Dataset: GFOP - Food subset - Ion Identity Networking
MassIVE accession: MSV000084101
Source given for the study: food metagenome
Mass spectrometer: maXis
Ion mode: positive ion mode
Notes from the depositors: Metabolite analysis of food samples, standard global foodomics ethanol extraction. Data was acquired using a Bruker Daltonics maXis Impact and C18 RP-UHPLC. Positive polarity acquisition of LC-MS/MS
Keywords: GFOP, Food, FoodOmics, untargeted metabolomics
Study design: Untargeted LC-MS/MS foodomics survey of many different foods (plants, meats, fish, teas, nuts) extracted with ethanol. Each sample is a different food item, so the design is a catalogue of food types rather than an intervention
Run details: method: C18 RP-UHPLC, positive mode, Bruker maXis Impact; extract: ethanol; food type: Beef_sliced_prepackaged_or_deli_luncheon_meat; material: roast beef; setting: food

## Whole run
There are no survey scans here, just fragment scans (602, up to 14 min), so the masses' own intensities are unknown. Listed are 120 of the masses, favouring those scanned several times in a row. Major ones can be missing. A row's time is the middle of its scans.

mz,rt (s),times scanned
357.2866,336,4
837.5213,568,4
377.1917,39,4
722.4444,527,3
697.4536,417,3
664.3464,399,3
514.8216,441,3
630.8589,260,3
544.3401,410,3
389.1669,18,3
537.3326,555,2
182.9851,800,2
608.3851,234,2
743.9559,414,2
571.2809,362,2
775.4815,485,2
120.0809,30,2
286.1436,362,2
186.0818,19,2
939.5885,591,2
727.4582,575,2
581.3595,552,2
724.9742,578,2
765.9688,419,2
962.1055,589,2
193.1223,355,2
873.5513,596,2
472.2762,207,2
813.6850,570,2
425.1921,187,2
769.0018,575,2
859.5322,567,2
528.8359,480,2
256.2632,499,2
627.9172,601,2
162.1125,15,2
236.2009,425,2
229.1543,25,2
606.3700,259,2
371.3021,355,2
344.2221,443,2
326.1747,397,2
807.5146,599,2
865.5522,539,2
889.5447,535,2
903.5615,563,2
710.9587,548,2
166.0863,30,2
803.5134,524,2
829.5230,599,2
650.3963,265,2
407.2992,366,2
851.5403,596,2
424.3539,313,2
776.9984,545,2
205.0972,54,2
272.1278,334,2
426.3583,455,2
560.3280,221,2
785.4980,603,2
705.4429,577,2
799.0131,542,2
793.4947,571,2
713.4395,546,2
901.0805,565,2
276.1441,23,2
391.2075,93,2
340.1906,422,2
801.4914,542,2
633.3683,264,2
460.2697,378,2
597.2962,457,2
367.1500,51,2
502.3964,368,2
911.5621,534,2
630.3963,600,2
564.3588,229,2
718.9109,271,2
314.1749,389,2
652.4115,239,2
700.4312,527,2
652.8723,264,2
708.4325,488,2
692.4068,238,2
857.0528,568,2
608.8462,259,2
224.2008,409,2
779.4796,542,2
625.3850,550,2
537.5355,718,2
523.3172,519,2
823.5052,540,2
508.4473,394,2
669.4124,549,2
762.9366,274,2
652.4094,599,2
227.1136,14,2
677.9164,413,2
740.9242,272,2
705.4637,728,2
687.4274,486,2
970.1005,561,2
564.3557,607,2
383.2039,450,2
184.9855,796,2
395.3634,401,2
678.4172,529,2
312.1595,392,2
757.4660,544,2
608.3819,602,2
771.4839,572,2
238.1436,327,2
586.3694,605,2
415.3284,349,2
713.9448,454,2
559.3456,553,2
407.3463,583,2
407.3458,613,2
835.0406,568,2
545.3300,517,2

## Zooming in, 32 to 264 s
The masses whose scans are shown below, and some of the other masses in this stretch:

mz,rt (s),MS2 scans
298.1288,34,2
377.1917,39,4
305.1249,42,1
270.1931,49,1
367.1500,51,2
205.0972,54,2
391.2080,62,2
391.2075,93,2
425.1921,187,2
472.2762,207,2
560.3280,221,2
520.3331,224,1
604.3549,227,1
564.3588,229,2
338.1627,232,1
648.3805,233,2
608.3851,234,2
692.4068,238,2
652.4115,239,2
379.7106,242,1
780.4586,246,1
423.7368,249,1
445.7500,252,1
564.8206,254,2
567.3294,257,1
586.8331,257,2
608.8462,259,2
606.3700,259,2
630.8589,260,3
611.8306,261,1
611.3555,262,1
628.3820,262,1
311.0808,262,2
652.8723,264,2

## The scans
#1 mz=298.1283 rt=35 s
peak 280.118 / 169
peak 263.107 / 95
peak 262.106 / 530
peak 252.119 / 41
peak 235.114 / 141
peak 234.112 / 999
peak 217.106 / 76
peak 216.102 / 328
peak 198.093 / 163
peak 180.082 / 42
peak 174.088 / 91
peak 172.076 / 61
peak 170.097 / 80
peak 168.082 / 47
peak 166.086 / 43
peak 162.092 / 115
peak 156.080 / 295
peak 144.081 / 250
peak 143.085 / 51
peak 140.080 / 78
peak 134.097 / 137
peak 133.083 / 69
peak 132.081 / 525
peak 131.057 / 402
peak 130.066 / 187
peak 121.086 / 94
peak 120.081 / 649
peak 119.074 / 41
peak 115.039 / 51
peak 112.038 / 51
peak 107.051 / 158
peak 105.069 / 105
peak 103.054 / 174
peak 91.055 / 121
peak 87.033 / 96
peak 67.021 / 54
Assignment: Ion C14H20NO6+, likely [M+H]+ of C14H19NO6; structure open.
Fragment ions: 280.118 C14H18NO5+; 234.112 C13H16NO3+; 216.102 C13H14NO2+; 172.076 C11H10NO+; 170.097 C12H12N+; 168.082 C12H10N+; 166.086 C9H12NO2+; 162.092 C10H12NO+; 156.080 C11H10N+; 144.081 C10H10N+; 134.097 C9H12N+; 132.081 C9H10N+; 130.066 C9H8N+; 120.081 C8H10N+; 115.039 C5H7O3+; 105.069 C8H9+; 103.054 C8H7+; 91.055 C7H7+
Ranked candidates for C14H19NO6 [M+H]+: 0.28 O=C(O)C(Cc1ccccc1)NCC1(O)OCC(O)C1O; 0.05 O=CC(NC(Cc1ccccc1)C(=O)O)C(O)C(O)CO (in silico); 0.03 O=C(O)C(Cc1ccccc1)N=CC(O)C(O)C(O)CO (in silico); 0.64 not listed

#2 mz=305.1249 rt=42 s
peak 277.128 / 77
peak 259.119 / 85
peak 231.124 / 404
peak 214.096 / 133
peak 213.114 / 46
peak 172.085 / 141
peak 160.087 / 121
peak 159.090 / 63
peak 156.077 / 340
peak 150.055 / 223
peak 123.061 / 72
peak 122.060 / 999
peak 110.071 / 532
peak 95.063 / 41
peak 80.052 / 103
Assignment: Ion C14H17N4O4+, likely [M+H]+ of C14H16N4O4; structure open. Likely class: Carboxylic acids and derivatives.
Fragment ions: 259.119 C13H15N4O2+; 231.124 C12H15N4O+; 214.096 C9H14N2O4+•; 213.114 C12H13N4+; 160.087 C9H10N3+; 156.077 C6H10N3O2+; 150.055 C8H8NO2+; 122.060 C7H8NO+; 110.071 C5H8N3+
Ranked candidates for C14H16N4O4 [M+H]+: 0.14 O=Cc1cccn1CCC(=O)NC(Cc1cnc[nH]1)C(=O)O (in silico); 0.03 CC(=O)c1cccn1CC(=O)NC(Cc1cnc[nH]1)C(=O)O (in silico); 0.83 not listed

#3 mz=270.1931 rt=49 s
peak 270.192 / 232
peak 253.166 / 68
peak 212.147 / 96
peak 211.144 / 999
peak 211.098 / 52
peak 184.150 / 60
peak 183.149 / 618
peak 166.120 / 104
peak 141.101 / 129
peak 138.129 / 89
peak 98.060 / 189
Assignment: Ion C12H24N5O2+, likely [M+H]+ of C12H23N5O2; structure open. Likely class: Carboxylic acids and derivatives.
Fragment ions: 270.192 C12H24N5O2+ (precursor); 253.166 C12H21N4O2+; 211.144 C11H19N2O2+; 183.149 C10H19N2O+; 98.060 C5H8NO+
Ranked candidates for C12H23N5O2 [M+H]+: 0.44 cyclo(L-Leu-Arg), CC(C)CC1NC(=O)C(CCCNC(=N)N)NC1=O; 0.07 CCC(C)C1NC(=O)C(CCCNC(=N)N)NC1=O (in silico); 0.49 not listed

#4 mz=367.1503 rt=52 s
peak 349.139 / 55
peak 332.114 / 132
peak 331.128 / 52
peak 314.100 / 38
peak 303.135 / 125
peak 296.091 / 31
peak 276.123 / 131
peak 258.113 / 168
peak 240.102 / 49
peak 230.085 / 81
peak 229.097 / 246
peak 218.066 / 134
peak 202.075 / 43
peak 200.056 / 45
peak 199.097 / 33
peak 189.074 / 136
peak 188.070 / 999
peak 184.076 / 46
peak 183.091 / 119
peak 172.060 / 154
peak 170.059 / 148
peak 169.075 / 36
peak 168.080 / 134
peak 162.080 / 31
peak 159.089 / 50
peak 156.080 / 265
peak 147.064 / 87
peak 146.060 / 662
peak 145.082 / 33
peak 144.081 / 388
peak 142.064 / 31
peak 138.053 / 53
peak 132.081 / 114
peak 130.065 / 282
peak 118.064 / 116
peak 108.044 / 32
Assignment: Formula C17H22N2O7, ion [M+H]+. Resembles 1-beta-D-Glucopyranosyl-L-tryptophan (NC(Cc1cn(C2OC(CO)C(O)C(O)C2O)c2ccccc12)C(=O)O) but not peak for peak; possibly an isomer. Belongs to Nucleosides, nucleotides, and analogues > Nucleoside and nucleotide analogues.
Fragment ions: 332.114 C17H18NO6+; 303.135 C16H19N2O4+; 276.123 C15H18NO4+; 258.113 C15H16NO3+; 240.102 C15H14NO2+; 229.097 C13H13N2O2+; 218.066 C8H12NO6+; 188.070 C11H10NO2+; 184.076 C12H10NO+; 183.091 C12H11N2+; 172.060 C7H10NO4+; 156.080 C11H10N+; 146.060 C9H8NO+; 144.081 C10H10N+; 132.081 C9H10N+; 130.065 C9H8N+

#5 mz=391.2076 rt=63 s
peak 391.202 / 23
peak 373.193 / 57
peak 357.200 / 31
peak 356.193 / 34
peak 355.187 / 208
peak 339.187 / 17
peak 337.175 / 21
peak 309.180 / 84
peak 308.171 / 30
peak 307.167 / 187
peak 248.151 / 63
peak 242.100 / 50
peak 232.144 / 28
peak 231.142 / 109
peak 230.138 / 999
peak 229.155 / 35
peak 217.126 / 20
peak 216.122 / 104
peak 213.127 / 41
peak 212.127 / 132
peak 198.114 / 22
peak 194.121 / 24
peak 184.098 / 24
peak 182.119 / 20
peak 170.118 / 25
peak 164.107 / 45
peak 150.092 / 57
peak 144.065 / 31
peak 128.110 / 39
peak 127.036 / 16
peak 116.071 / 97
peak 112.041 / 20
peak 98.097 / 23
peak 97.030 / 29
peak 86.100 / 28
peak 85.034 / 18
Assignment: Ion C17H31N2O8+, likely [M+H]+ of C17H30N2O8; structure open. Likely class: Carboxylic acids and derivatives.
Fragment ions: 355.187 C17H27N2O6+; 309.180 C16H25N2O4+; 230.138 C11H20NO4+; 213.127 C15H17O+; 164.107 C10H14NO+; 150.092 C9H12NO+; 116.071 C5H10NO2+
Ranked candidates for C17H30N2O8 [M+H]+: 0.17 CC(C)CC(NCC(=O)C(O)C(O)C(O)CO)C(=O)N1CCCC1C(=O)O (in silico); 0.03 CCC(C)C(NCC(=O)C(O)C(O)C(O)CO)C(=O)N1CCCC1C(=O)O (in silico); 0.80 not listed

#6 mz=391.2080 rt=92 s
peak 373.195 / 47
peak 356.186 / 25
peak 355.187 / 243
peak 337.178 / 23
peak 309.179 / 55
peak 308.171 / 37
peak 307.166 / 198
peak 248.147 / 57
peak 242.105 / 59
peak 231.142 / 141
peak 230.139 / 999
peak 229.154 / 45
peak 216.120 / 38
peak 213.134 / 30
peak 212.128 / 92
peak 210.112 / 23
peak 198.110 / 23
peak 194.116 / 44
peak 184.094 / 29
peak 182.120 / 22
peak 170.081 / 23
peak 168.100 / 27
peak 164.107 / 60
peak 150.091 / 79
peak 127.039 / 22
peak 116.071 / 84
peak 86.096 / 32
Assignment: Ion C17H31N2O8+, likely [M+H]+ of C17H30N2O8; structure open. Likely class: Carboxylic acids and derivatives.
Fragment ions: 355.187 C17H27N2O6+; 307.166 C16H23N2O4+; 230.139 C11H20NO4+; 212.128 C11H18NO3+; 164.107 C10H14NO+; 150.091 C9H12NO+; 116.071 C5H10NO2+
Ranked candidates for C17H30N2O8 [M+H]+: 0.17 CC(C)CC(NCC(=O)C(O)C(O)C(O)CO)C(=O)N1CCCC1C(=O)O (in silico); 0.03 CCC(C)C(NCC(=O)C(O)C(O)C(O)CO)C(=O)N1CCCC1C(=O)O (in silico); 0.80 not listed

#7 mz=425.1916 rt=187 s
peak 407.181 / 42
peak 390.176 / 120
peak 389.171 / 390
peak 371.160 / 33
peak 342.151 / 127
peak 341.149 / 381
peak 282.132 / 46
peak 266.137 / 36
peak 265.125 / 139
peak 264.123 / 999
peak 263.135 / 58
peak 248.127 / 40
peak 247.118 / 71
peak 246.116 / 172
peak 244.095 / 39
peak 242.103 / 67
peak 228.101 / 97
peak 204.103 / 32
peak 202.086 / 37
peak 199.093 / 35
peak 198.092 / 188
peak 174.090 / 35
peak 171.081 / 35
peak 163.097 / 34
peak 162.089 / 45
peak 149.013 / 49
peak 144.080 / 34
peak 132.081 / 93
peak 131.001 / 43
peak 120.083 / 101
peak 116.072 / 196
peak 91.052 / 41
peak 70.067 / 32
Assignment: Ion C20H29N2O8+, likely [M+H]+ of C20H28N2O8; structure open. Likely class: Carboxylic acids and derivatives.
Fragment ions: 407.181 C20H27N2O7+; 389.171 C20H25N2O6+; 341.149 C19H21N2O4+; 264.123 C14H18NO4+; 246.116 C17H14N2+•; 242.103 C11H16NO5+; 198.092 C13H12NO+; 132.081 C9H10N+
Ranked candidates for C20H28N2O8 [M+H]+: 0.19 O=C(CNC(Cc1ccccc1)C(=O)N1CCCC1C(=O)O)C(O)C(O)C(O)CO (in silico); 0.04 O=C(O)C1CCCN1C(=O)C(Cc1ccccc1)NCC1(O)OC(CO)C(O)C1O (in silico); 0.77 not listed

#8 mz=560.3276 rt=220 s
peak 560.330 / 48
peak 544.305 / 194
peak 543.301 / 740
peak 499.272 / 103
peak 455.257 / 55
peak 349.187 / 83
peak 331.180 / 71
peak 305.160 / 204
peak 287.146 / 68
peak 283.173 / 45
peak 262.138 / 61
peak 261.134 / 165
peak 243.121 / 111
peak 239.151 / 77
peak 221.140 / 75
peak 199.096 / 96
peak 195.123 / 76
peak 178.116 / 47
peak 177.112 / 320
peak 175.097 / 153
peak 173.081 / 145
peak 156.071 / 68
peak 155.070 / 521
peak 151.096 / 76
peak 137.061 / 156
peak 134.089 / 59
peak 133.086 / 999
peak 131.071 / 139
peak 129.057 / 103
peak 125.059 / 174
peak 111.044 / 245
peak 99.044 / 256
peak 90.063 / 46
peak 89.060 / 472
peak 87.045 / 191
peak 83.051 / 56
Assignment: Ion C24H50NO13+, likely [M+NH4]+ of C24H46O13; structure open.
Fragment ions: 560.330 C24H50NO13+ (precursor); 543.301 C24H47O13+; 305.160 C14H25O7+; 261.134 C12H21O6+; 199.096 C10H15O4+; 195.123 C8H19O5+; 177.112 C8H17O4+; 175.097 C8H15O4+; 173.081 C8H13O4+; 155.070 C8H11O3+; 151.096 C6H15O4+; 137.061 C8H9O2+; 131.071 C6H11O3+; 125.059 C7H9O2+; 111.044 C6H7O2+; 99.044 C5H7O2+; 89.060 C4H9O2+; 87.045 C4H7O2+

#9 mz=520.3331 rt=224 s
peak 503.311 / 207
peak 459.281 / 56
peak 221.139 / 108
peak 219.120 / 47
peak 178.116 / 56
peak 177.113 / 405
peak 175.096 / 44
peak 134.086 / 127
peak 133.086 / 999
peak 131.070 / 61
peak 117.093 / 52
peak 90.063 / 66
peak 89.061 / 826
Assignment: Putatively undecaethylene glycol (C22H46O12, [M+NH4]+): OCCOCCOCCOCCOCCOCCOCCOCCOCCOCCOCCO. Compound class: Organic oxygen compounds > Organooxygen compounds.
Fragment ions: 221.139 C10H21O5+; 177.113 C8H17O4+; 175.096 C8H15O4+; 131.070 C6H11O3+; 89.061 C4H9O2+

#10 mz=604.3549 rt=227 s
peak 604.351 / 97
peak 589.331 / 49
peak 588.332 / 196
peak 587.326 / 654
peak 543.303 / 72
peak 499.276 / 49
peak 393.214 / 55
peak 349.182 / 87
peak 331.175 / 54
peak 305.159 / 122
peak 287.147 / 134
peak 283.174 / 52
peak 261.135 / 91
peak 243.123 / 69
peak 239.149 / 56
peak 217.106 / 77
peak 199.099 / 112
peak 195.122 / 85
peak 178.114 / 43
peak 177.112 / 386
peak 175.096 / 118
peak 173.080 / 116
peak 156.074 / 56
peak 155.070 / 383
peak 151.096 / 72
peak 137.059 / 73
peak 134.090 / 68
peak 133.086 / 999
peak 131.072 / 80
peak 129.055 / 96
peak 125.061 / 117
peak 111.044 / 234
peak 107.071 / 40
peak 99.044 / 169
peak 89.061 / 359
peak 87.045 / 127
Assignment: Ion C26H54NO14+, likely [M+NH4]+ of C26H50O14; structure open.
Fragment ions: 604.351 C26H54NO14+ (precursor); 587.326 C26H51O14+; 543.303 C24H47O13+; 499.276 C22H43O12+; 331.175 C16H27O7+; 305.159 C14H25O7+; 261.135 C12H21O6+; 243.123 C12H19O5+; 239.149 C10H23O6+; 199.099 C13H13NO+•; 177.112 C8H17O4+; 175.096 C8H15O4+; 155.070 C8H11O3+; 151.096 C6H15O4+; 137.059 C8H9O2+; 129.055 C6H9O3+; 125.061 C7H9O2+; 111.044 C6H7O2+; 107.071 C4H11O3+; 99.044 C5H7O2+; 87.045 C4H7O2+

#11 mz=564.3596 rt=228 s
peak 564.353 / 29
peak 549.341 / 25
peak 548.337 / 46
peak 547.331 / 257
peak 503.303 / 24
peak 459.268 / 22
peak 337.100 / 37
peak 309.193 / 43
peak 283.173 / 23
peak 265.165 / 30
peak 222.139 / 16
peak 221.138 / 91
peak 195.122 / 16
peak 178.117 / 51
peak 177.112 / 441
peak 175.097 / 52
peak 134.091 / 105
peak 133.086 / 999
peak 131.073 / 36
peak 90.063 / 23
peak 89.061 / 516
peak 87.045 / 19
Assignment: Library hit: dodecaethylene glycol; C24H50O13; [M+NH4]+; C(CO)OCCOCCOCCOCCOCCOCCOCCOCCOCCOCCOCCO.
Fragment ions: 564.353 C24H54NO13+ (precursor); 547.331 C24H51O13+; 265.165 C12H25O6+; 221.138 C10H21O5+; 177.112 C8H17O4+; 175.097 C8H15O4+; 87.045 C4H7O2+

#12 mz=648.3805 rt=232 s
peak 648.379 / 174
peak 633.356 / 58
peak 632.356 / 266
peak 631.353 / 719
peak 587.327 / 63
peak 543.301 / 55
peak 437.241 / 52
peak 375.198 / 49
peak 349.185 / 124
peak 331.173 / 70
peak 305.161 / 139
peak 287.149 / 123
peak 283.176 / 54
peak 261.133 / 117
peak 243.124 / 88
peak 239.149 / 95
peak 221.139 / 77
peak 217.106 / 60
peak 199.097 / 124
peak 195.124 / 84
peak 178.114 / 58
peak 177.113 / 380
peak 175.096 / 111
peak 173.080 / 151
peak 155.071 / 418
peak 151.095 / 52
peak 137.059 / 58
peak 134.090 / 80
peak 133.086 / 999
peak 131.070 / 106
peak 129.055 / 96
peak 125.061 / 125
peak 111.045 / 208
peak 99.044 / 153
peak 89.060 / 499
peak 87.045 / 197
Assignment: Ion C28H58NO15+, likely [M+NH4]+ of C28H54O15; structure open.
Fragment ions: 648.379 C28H58NO15+ (precursor); 631.353 C28H55O15+; 587.327 C26H51O14+; 543.301 C24H47O13+; 349.185 C16H29O8+; 305.161 C14H25O7+; 287.149 C14H23O6+; 283.176 C12H27O7+; 261.133 C12H21O6+; 243.124 C12H19O5+; 239.149 C10H23O6+; 221.139 C10H21O5+; 199.097 C10H15O4+; 195.124 C8H19O5+; 177.113 C8H17O4+; 175.096 C8H15O4+; 173.080 C8H13O4+; 155.071 C8H11O3+; 137.059 C8H9O2+; 131.070 C6H11O3+; 129.055 C6H9O3+; 125.061 C7H9O2+; 111.045 C6H7O2+; 99.044 C5H7O2+; 89.060 C4H9O2+; 87.045 C4H7O2+
Ranked candidates for C28H54O15 [M+NH4]+: 0.08 OCCOCCOCCOCCOCCOCCOC1COC2C(OCCOCCOCCOCCOCCO)COC12 (in silico); 0.05 O=C(O)CCCCC(=O)OCCOCCOCCOCCOCCOCCOCCOCCOCCOCCOCCO; 0.87 not listed

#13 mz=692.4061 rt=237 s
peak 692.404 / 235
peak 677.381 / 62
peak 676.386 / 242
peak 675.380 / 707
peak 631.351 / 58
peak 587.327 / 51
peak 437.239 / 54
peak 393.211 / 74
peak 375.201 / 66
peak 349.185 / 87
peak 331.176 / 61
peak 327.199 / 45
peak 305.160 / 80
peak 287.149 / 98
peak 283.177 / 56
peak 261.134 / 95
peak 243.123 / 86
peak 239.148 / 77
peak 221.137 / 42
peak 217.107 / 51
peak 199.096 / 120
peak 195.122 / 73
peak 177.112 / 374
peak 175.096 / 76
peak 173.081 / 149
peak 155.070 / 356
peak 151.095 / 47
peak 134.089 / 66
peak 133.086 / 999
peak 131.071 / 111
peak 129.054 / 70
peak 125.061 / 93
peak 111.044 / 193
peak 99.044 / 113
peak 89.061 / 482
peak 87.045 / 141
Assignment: Ion C30H62NO16+, likely [M+NH4]+ of C30H58O16; structure open.
Fragment ions: 692.404 C30H62NO16+ (precursor); 675.380 C30H59O16+; 587.327 C26H51O14+; 375.201 C18H31O8+; 331.176 C16H27O7+; 305.160 C14H25O7+; 287.149 C14H23O6+; 261.134 C12H21O6+; 243.123 C12H19O5+; 239.148 C10H23O6+; 217.107 C10H17O5+; 199.096 C10H15O4+; 195.122 C8H19O5+; 177.112 C8H17O4+; 175.096 C8H15O4+; 173.081 C8H13O4+; 155.070 C8H11O3+; 131.071 C6H11O3+; 129.054 C6H9O3+; 125.061 C7H9O2+; 111.044 C6H7O2+; 99.044 C5H7O2+; 89.061 C4H9O2+; 87.045 C4H7O2+
Ranked candidates for C30H58O16 [M+NH4]+: 0.08 OCCOCCOCCOCCOCCOCCOC1COC2C(OCCOCCOCCOCCOCCOCCO)COC12 (in silico); 0.04 O=C(O)CCCCC(=O)OCCOCCOCCOCCOCCOCCOCCOCCOCCOCCOCCOCCO; 0.03 O=C(CCCCC(=O)OCCOCCOCCOCCOCCOCCO)OCCOCCOCCOCCOCCOCCO (in silico); 0.85 not listed

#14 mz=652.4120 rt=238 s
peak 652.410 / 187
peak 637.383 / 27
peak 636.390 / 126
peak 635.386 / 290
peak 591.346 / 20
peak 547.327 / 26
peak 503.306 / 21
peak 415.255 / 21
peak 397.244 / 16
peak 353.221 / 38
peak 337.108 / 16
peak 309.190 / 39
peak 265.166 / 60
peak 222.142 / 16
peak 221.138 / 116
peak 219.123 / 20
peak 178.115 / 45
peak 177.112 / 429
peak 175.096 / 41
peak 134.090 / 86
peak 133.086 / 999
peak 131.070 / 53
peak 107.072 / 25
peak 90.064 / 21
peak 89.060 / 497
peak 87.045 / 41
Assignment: Formula C28H58O15, ion [M+NH4]+. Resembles HO-PEG14-OH (OCCOCCOCCOCCOCCOCCOCCOCCOCCOCCOCCOCCOCCOCCO) but not peak for peak; possibly an isomer.
Fragment ions: 652.410 C28H62NO15+ (precursor); 635.386 C28H59O15+; 221.138 C10H21O5+; 177.112 C8H17O4+; 175.096 C8H15O4+; 131.070 C6H11O3+; 89.060 C4H9O2+

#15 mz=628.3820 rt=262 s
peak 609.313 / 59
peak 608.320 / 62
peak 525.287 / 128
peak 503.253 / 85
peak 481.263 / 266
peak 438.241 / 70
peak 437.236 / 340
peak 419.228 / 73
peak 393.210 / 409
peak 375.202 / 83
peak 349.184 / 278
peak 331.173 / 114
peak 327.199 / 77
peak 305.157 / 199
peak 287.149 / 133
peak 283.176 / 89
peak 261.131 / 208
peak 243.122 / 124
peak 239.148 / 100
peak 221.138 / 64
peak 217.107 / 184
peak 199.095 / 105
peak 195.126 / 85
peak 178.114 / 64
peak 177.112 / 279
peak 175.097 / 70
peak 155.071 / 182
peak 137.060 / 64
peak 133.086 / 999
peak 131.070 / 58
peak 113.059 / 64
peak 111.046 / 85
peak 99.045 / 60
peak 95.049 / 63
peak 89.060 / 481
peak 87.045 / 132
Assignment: Low-mass fragments fit 155.071 C8H11O3+, 89.060 C4H9O2+. Possible markers: 89.060 (polyethylene glycol unit). Formula: undetermined. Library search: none.

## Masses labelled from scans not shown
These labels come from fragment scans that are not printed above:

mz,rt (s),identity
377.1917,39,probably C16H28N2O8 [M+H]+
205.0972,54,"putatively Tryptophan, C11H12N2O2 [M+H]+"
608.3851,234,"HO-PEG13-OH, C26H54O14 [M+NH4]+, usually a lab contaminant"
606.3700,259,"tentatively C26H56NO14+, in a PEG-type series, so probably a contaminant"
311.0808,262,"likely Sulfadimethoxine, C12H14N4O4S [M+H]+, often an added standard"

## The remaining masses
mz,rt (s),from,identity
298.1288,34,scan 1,probably C14H19NO6 [M+H]+
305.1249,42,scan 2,probably C14H16N4O4 [M+H]+
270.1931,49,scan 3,probably C12H23N5O2 [M+H]+
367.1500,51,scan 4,"tentatively 1-beta-D-Glucopyranosyl-L-tryptophan or an isomer, C17H22N2O7 [M+H]+"
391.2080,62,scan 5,probably C17H30N2O8 [M+H]+
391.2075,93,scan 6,probably C17H30N2O8 [M+H]+
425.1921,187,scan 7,probably C20H28N2O8 [M+H]+
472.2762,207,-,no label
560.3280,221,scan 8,"probably C24H46O13 [M+NH4]+, in a PEG-type series, so probably a contaminant"
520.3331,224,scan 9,"putatively undecaethylene glycol, C22H46O12 [M+NH4]+, usually a lab contaminant"
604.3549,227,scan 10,"probably C26H50O14 [M+NH4]+, in a PEG-type series, so probably a contaminant"
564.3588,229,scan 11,"putatively dodecaethylene glycol, C24H50O13 [M+NH4]+, usually a lab contaminant"
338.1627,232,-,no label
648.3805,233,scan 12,"probably C28H54O15 [M+NH4]+, in a PEG-type series, so probably a contaminant"
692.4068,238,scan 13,"probably C30H58O16 [M+NH4]+, in a PEG-type series, so probably a contaminant"
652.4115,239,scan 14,"tentatively HO-PEG14-OH or an isomer, C28H58O15 [M+NH4]+, usually a lab contaminant"
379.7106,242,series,"likely a PEG-type polymer or detergent, in a series with steps of C2H4O"
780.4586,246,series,"likely a PEG-type polymer or detergent, in a series with steps of C2H4O"
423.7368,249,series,"likely a PEG-type polymer or detergent, in a series with steps of C2H4O"
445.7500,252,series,"likely a PEG-type polymer or detergent, in a series with steps of C2H4O"
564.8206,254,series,"likely a PEG-type polymer or detergent, in a series with steps of C2H4O"
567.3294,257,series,"likely a PEG-type polymer or detergent, in a series with steps of C2H4O"
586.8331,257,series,"likely a PEG-type polymer or detergent, in a series with steps of C2H4O"
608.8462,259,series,"likely a PEG-type polymer or detergent, in a series with steps of C2H4O"
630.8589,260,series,"likely a PEG-type polymer or detergent, in a series with steps of C2H4O"
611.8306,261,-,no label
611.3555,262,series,"likely a PEG-type polymer or detergent, in a series with steps of C2H4O"
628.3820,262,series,"likely a PEG-type polymer or detergent, in a series with steps of C2H4O"
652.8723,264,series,"likely a PEG-type polymer or detergent, in a series with steps of C2H4O"